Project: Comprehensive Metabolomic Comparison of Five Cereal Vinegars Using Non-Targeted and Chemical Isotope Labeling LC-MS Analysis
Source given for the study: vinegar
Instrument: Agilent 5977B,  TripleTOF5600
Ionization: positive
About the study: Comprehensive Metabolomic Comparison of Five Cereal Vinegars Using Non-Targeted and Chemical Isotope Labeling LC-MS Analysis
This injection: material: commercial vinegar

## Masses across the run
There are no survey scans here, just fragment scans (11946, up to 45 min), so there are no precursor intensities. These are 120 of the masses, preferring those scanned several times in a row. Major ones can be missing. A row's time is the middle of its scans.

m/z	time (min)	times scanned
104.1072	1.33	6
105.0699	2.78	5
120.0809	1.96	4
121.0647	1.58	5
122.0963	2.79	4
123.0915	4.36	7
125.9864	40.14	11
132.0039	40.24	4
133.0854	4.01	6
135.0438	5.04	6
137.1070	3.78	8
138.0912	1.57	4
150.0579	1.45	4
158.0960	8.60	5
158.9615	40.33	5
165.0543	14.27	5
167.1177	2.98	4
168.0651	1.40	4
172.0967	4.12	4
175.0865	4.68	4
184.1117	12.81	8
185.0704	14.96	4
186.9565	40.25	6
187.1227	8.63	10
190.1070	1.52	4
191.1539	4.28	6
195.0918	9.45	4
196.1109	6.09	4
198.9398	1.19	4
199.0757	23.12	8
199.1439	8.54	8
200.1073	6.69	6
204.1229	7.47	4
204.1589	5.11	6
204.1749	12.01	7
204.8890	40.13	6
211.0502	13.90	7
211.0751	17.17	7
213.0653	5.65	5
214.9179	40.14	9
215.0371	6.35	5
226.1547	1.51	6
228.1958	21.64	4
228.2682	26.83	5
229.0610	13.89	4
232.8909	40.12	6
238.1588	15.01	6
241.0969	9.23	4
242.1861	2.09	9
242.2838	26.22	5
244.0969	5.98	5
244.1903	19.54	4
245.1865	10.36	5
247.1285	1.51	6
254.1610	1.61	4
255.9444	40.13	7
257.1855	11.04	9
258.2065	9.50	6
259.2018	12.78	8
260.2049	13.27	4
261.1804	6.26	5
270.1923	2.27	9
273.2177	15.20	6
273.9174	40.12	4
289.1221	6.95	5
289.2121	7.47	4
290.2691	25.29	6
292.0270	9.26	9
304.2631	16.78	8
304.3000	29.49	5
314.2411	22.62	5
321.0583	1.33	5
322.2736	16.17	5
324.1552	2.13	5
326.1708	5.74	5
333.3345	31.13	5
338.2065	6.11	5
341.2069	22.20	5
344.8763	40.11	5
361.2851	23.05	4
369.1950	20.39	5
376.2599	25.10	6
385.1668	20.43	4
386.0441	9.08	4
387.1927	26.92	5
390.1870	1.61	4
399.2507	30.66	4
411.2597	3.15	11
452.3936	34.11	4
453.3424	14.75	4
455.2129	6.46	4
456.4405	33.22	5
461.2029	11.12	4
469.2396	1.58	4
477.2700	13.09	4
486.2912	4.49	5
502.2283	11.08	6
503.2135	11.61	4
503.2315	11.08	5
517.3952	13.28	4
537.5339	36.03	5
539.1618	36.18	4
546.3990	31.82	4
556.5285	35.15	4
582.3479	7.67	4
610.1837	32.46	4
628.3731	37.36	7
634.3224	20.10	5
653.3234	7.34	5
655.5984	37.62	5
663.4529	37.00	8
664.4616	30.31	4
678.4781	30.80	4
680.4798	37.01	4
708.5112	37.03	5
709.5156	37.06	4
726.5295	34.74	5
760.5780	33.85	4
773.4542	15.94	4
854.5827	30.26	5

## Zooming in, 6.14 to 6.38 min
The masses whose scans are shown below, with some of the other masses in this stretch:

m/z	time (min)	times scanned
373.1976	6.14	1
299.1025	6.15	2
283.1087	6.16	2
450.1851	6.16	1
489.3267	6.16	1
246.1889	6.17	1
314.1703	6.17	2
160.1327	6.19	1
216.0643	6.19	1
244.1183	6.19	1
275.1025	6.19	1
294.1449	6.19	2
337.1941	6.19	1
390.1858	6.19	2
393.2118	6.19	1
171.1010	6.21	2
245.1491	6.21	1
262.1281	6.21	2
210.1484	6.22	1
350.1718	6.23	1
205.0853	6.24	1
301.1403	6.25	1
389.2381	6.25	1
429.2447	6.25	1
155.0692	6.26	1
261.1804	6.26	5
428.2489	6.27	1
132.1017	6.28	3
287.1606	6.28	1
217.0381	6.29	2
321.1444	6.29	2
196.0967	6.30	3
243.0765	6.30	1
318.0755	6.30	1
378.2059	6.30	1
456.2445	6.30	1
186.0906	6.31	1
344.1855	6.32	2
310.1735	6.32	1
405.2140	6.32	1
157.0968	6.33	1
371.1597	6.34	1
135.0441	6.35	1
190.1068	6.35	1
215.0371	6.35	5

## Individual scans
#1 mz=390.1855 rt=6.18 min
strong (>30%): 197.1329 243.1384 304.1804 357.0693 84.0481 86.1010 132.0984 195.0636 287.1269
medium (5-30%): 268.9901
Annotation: Likely formula C16H27N3O8 ([M+H]+, ion C16H28N3O8+).

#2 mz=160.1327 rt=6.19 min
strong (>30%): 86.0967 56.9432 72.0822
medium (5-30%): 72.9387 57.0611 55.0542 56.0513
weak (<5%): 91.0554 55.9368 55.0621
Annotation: Ion formula C8H18NO2+; adduct and structure open.

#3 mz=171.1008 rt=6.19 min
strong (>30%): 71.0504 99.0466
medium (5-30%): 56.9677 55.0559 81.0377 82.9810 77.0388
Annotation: No confident formula. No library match.

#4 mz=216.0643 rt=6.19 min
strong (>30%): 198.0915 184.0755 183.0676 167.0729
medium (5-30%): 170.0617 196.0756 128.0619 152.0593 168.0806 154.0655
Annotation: No confident formula. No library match.

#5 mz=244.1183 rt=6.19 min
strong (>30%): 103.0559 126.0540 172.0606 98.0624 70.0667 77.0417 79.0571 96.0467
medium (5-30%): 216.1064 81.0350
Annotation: No confident formula. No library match.

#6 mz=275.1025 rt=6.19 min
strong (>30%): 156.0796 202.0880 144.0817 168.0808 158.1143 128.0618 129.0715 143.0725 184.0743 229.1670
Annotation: Tentative formulas, best first: C14H15N2O4+ 0.69. The first would be C14H14N2O4 as [M+H]+. Assuming C14H15N2O4+: assigned ions: 202.0880 C12H12NO2+, 168.0808 C12H10N+, 144.0817 C10H10N+. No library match.

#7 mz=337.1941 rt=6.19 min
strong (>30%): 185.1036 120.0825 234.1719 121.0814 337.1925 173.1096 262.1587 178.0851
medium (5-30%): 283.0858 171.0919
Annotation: No confident formula. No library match.

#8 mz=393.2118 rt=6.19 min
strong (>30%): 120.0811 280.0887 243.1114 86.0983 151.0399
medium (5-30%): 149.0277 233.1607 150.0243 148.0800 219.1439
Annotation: By mass alone: 120.0811 C8H10N+. Commonly read as 120.0811 (phenylalanine immonium), though other structures fit. No confident formula. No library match.

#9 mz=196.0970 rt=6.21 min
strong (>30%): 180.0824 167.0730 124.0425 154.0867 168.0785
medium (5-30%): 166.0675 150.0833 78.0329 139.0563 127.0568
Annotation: Ion formula C10H14NO3+; adduct and structure open. This scan alone may not settle the call. Some main peaks are unassigned, so the spectrum may be mixed.

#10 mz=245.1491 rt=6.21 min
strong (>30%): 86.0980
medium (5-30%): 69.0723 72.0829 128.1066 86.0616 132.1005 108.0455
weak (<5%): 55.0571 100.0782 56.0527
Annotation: Ion formula probably C11H21N2O4+. This scan alone may not settle the call. Some main peaks are unassigned, so the spectrum may be mixed.

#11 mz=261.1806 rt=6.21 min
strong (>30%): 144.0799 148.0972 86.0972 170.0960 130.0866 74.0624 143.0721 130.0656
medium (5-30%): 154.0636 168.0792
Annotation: Likely formula C12H24N2O4 ([M+H]+, ion C12H25N2O4+).

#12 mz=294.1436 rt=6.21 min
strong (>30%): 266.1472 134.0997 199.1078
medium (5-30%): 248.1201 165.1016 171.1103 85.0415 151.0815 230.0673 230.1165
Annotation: Mass differences fit C5H7NO3 to 165.1016. No confident formula. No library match.

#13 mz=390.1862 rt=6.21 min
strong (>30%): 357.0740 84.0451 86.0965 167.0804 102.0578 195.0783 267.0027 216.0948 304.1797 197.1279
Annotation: Ion formula probably C16H28N3O8+.

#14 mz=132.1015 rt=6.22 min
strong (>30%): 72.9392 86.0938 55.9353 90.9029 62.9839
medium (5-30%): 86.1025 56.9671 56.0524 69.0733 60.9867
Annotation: Ion formula C6H14NO2+; adduct and structure open. Some main peaks are unassigned, so the spectrum may be mixed.

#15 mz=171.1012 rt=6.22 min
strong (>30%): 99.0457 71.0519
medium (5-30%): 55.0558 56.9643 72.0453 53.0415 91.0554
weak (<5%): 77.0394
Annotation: Ion formula probably C9H15O3+. The call may need more than this one scan. Some main peaks are unassigned, so the spectrum may be mixed.

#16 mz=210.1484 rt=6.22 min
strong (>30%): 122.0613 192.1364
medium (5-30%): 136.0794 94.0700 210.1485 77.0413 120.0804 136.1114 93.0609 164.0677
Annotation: Ion formula probably C12H20NO2+. (p = 0.62).
Annotated peaks: 210.1485 C12H20NO2+ precursor; 136.1114 C9H14N+ (C3H6O2 lost); 122.0613 C7H8NO+ (C5H12O lost); 120.0804 C8H10N+ (C4H10O2 lost)

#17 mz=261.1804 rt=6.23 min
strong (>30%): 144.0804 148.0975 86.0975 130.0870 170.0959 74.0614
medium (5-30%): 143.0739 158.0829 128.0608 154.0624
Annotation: Likely formula C12H24N2O4 ([M+H]+, ion C12H25N2O4+). This scan alone may not settle the call. (p = 0.76).
Annotated peaks: 148.0975 C6H14NO3+ (C6H11NO lost); 144.0804 C10H10N+; 143.0739 C10H9N+•; 130.0870 C6H12NO2+ (C6H13NO2 lost); 86.0975 C5H12N+ (C7H13NO4 lost)

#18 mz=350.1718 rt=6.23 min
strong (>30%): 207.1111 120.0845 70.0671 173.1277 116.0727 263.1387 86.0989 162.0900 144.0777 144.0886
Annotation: Ion formula probably C17H24N3O5+. (p = 0.68).
Possible structures for C17H23N3O5 [M+H]+ (probability): Ser-Phe-Pro, NC(CO)C(=O)NC(Cc1ccccc1)C(=O)N1CCCC1C(=O)O, p=38%; Phe-Ser-Pro, NC(Cc1ccccc1)C(=O)NC(CO)C(=O)N1CCCC1C(=O)O, p=13%; Ala-Tyr-Pro, CC(N)C(=O)NC(Cc1ccc(O)cc1)C(=O)N1CCCC1C(=O)O, p=3%; not listed, p=46%
Annotated peaks: 263.1387 C14H19N2O3+ (C3H5NO2 lost); 173.1277 C8H17N2O2+ (C9H7NO3 lost); 144.0777 C5H10N3O2+

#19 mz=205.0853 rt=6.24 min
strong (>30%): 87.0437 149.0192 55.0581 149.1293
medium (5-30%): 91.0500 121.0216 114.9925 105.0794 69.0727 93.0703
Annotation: Ion formula probably C12H13O3+. This scan alone may not settle the call. Some main peaks are unassigned, so the spectrum may be mixed.

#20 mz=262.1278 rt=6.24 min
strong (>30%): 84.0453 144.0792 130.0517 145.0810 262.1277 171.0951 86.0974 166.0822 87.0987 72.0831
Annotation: Mass differences fit C6H8O6 to 86.0974. By mass alone: 86.0974 C5H12N+, 84.0453 C4H6NO+. Commonly read as 86.0974 (leucine or isoleucine immonium), 84.0453 (glutamate or glutamine fragment), though other structures fit. No confident formula. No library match.

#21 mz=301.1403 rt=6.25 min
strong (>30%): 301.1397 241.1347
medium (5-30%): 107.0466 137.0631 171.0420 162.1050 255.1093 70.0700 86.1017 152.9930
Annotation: No confident formula. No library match.

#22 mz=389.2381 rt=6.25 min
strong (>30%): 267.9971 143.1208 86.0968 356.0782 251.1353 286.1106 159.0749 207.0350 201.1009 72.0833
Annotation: By mass alone: 86.0968 C5H12N+. Commonly read as 86.0968 (leucine or isoleucine immonium), though other structures fit. No confident formula. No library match.

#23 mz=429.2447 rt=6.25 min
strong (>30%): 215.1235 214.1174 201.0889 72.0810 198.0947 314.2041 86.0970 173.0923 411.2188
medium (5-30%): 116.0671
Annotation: Possibly a dimer of the ion at 215.1235. By mass alone: 86.0970 C5H12N+, 72.0810 C4H10N+. Commonly read as 86.0970 (leucine or isoleucine immonium), though other structures fit. No confident formula. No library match.

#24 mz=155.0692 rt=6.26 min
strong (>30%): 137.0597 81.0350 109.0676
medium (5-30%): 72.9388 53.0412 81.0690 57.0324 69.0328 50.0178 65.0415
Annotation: Mass differences fit H2O to 137.0597, C2H2O3 to 81.0690. No confident formula. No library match.

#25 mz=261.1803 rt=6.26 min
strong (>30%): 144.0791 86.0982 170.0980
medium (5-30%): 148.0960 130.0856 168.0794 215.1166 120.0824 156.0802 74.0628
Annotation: Likely formula C12H24N2O4 ([M+H]+, ion C12H25N2O4+). (p = 0.98). Class: Carboxylic acids and derivatives.
Annotated peaks: 168.0794 C9H12O3+•; 148.0960 C6H14NO3+ (C6H11NO lost); 130.0856 C6H12NO2+ (C6H13NO2 lost)

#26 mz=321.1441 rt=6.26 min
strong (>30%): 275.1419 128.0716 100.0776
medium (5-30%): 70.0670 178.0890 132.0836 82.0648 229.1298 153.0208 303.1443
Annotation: By mass alone: 128.0716 C6H10NO2+, 82.0648 C5H8N+. No confident formula. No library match.

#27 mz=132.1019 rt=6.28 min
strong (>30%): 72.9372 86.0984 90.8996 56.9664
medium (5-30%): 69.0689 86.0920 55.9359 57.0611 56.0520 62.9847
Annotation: Ion formula C6H14NO2+; adduct and structure open. Some main peaks are unassigned, so the spectrum may be mixed.

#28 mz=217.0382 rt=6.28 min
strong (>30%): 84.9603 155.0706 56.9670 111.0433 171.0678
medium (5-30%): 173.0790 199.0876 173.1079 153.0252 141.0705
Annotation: No confident formula. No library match.

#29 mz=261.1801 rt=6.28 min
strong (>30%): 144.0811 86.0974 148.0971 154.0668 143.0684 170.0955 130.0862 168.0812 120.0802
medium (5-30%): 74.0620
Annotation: Likely formula C12H24N2O4 ([M+H]+, ion C12H25N2O4+).

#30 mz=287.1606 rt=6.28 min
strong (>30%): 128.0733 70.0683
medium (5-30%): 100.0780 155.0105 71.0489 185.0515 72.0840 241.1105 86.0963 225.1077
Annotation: Ion formula probably C13H23N2O5+. This scan alone may not settle the call. Some main peaks are unassigned, so the spectrum may be mixed.

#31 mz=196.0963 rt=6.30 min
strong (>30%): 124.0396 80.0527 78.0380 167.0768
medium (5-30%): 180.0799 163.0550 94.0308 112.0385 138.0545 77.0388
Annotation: Ion formula probably C10H14NO3+. Another ion of the same compound would help confirm this.

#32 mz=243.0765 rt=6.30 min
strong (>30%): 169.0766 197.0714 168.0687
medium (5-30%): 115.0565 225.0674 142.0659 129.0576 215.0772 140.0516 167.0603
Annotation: Mass differences fit H2O to 225.0674, CH2O2 to 197.0714, C2H2O3 to 169.0766. Tentative formulas, best first: C13H11N2O3+ 0.95. The first would be C13H10N2O3 as [M+H]+. Assuming C13H11N2O3+: fragment formulas: 225.0674 C13H9N2O2+, 197.0714 C12H9N2O+, 169.0766 C11H9N2+, 167.0603 C11H7N2+, 142.0659 C10H8N+. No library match.

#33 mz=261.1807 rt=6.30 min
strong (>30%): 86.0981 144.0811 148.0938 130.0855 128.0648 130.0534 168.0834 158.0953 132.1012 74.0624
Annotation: Ion formula probably C12H25N2O4+. This scan alone may not settle the call. Some main peaks are unassigned, so the spectrum may be mixed.

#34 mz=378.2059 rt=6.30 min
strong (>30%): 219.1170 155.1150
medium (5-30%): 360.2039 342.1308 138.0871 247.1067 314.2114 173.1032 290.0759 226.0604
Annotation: Ion formula probably C16H32N3O5S+. This scan alone may not settle the call.

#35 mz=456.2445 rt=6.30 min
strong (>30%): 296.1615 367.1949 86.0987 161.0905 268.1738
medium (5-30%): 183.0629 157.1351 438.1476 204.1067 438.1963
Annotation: By mass alone: 157.1351 C8H17N2O+. No confident formula. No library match.

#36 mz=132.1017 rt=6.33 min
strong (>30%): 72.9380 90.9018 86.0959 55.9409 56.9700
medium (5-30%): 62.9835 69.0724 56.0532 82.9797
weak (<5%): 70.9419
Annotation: Ion formula C6H14NO2+; adduct and structure open. Some main peaks are unassigned, so the spectrum may be mixed.

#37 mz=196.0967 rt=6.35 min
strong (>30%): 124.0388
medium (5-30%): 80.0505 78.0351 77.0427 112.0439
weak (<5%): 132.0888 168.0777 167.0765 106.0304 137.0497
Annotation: Likely formula C10H13NO3 ([M+H]+, ion C10H14NO3+). (p = 0.93). Class: Pyridines and derivatives.
Annotated peaks: 124.0388 C6H6NO2+ (C4H8O lost); 80.0505 C5H6N+ (C5H8O3 lost); 78.0351 C5H4N+ (C5H10O3 lost)

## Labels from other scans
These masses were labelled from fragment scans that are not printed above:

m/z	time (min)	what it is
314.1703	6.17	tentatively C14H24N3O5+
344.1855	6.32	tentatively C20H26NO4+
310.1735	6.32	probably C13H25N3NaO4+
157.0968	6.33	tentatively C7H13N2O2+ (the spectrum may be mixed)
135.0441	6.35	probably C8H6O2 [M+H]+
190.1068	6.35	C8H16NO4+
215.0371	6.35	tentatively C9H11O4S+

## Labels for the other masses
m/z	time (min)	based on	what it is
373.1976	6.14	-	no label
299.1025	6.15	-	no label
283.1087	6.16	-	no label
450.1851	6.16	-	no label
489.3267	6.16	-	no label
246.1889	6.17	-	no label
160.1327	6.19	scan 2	probably C8H18NO2+
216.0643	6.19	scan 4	no label
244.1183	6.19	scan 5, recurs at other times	no label (perhaps background, or a peak's tail)
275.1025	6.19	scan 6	no label
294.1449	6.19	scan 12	no label
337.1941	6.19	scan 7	no label
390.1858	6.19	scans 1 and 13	probably C16H27N3O8 [M+H]+
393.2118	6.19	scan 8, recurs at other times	no label (perhaps background, or a peak's tail)
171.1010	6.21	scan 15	tentatively C9H15O3+ (the spectrum may be mixed)
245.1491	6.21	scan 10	tentatively C11H21N2O4+ (the spectrum may be mixed)
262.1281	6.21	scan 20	no label
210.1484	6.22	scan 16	tentatively C12H20NO2+
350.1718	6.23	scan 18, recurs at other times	tentatively C17H24N3O5+ (perhaps background, or a peak's tail)
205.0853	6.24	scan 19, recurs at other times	tentatively C12H13O3+ (the spectrum may be mixed) (perhaps background, or a peak's tail)
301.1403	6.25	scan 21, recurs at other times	no label (perhaps background, or a peak's tail)
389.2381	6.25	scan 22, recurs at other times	no label (perhaps background, or a peak's tail)
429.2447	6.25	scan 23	no label
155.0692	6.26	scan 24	no label
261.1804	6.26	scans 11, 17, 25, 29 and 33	probably C12H24N2O4 [M+H]+
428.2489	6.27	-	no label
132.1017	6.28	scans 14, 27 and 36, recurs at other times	probably C6H14NO2+ (the spectrum may be mixed) (perhaps background, or a peak's tail)
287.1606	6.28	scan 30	tentatively C13H23N2O5+ (the spectrum may be mixed)
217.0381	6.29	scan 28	no label
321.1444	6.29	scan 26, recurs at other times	no label (perhaps background, or a peak's tail)
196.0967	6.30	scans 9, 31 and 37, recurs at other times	probably C10H13NO3 [M+H]+ (perhaps background, or a peak's tail)
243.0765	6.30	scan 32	no label
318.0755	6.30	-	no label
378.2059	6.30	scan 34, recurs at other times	tentatively C16H32N3O5S+ (perhaps background, or a peak's tail)
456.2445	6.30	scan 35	no label
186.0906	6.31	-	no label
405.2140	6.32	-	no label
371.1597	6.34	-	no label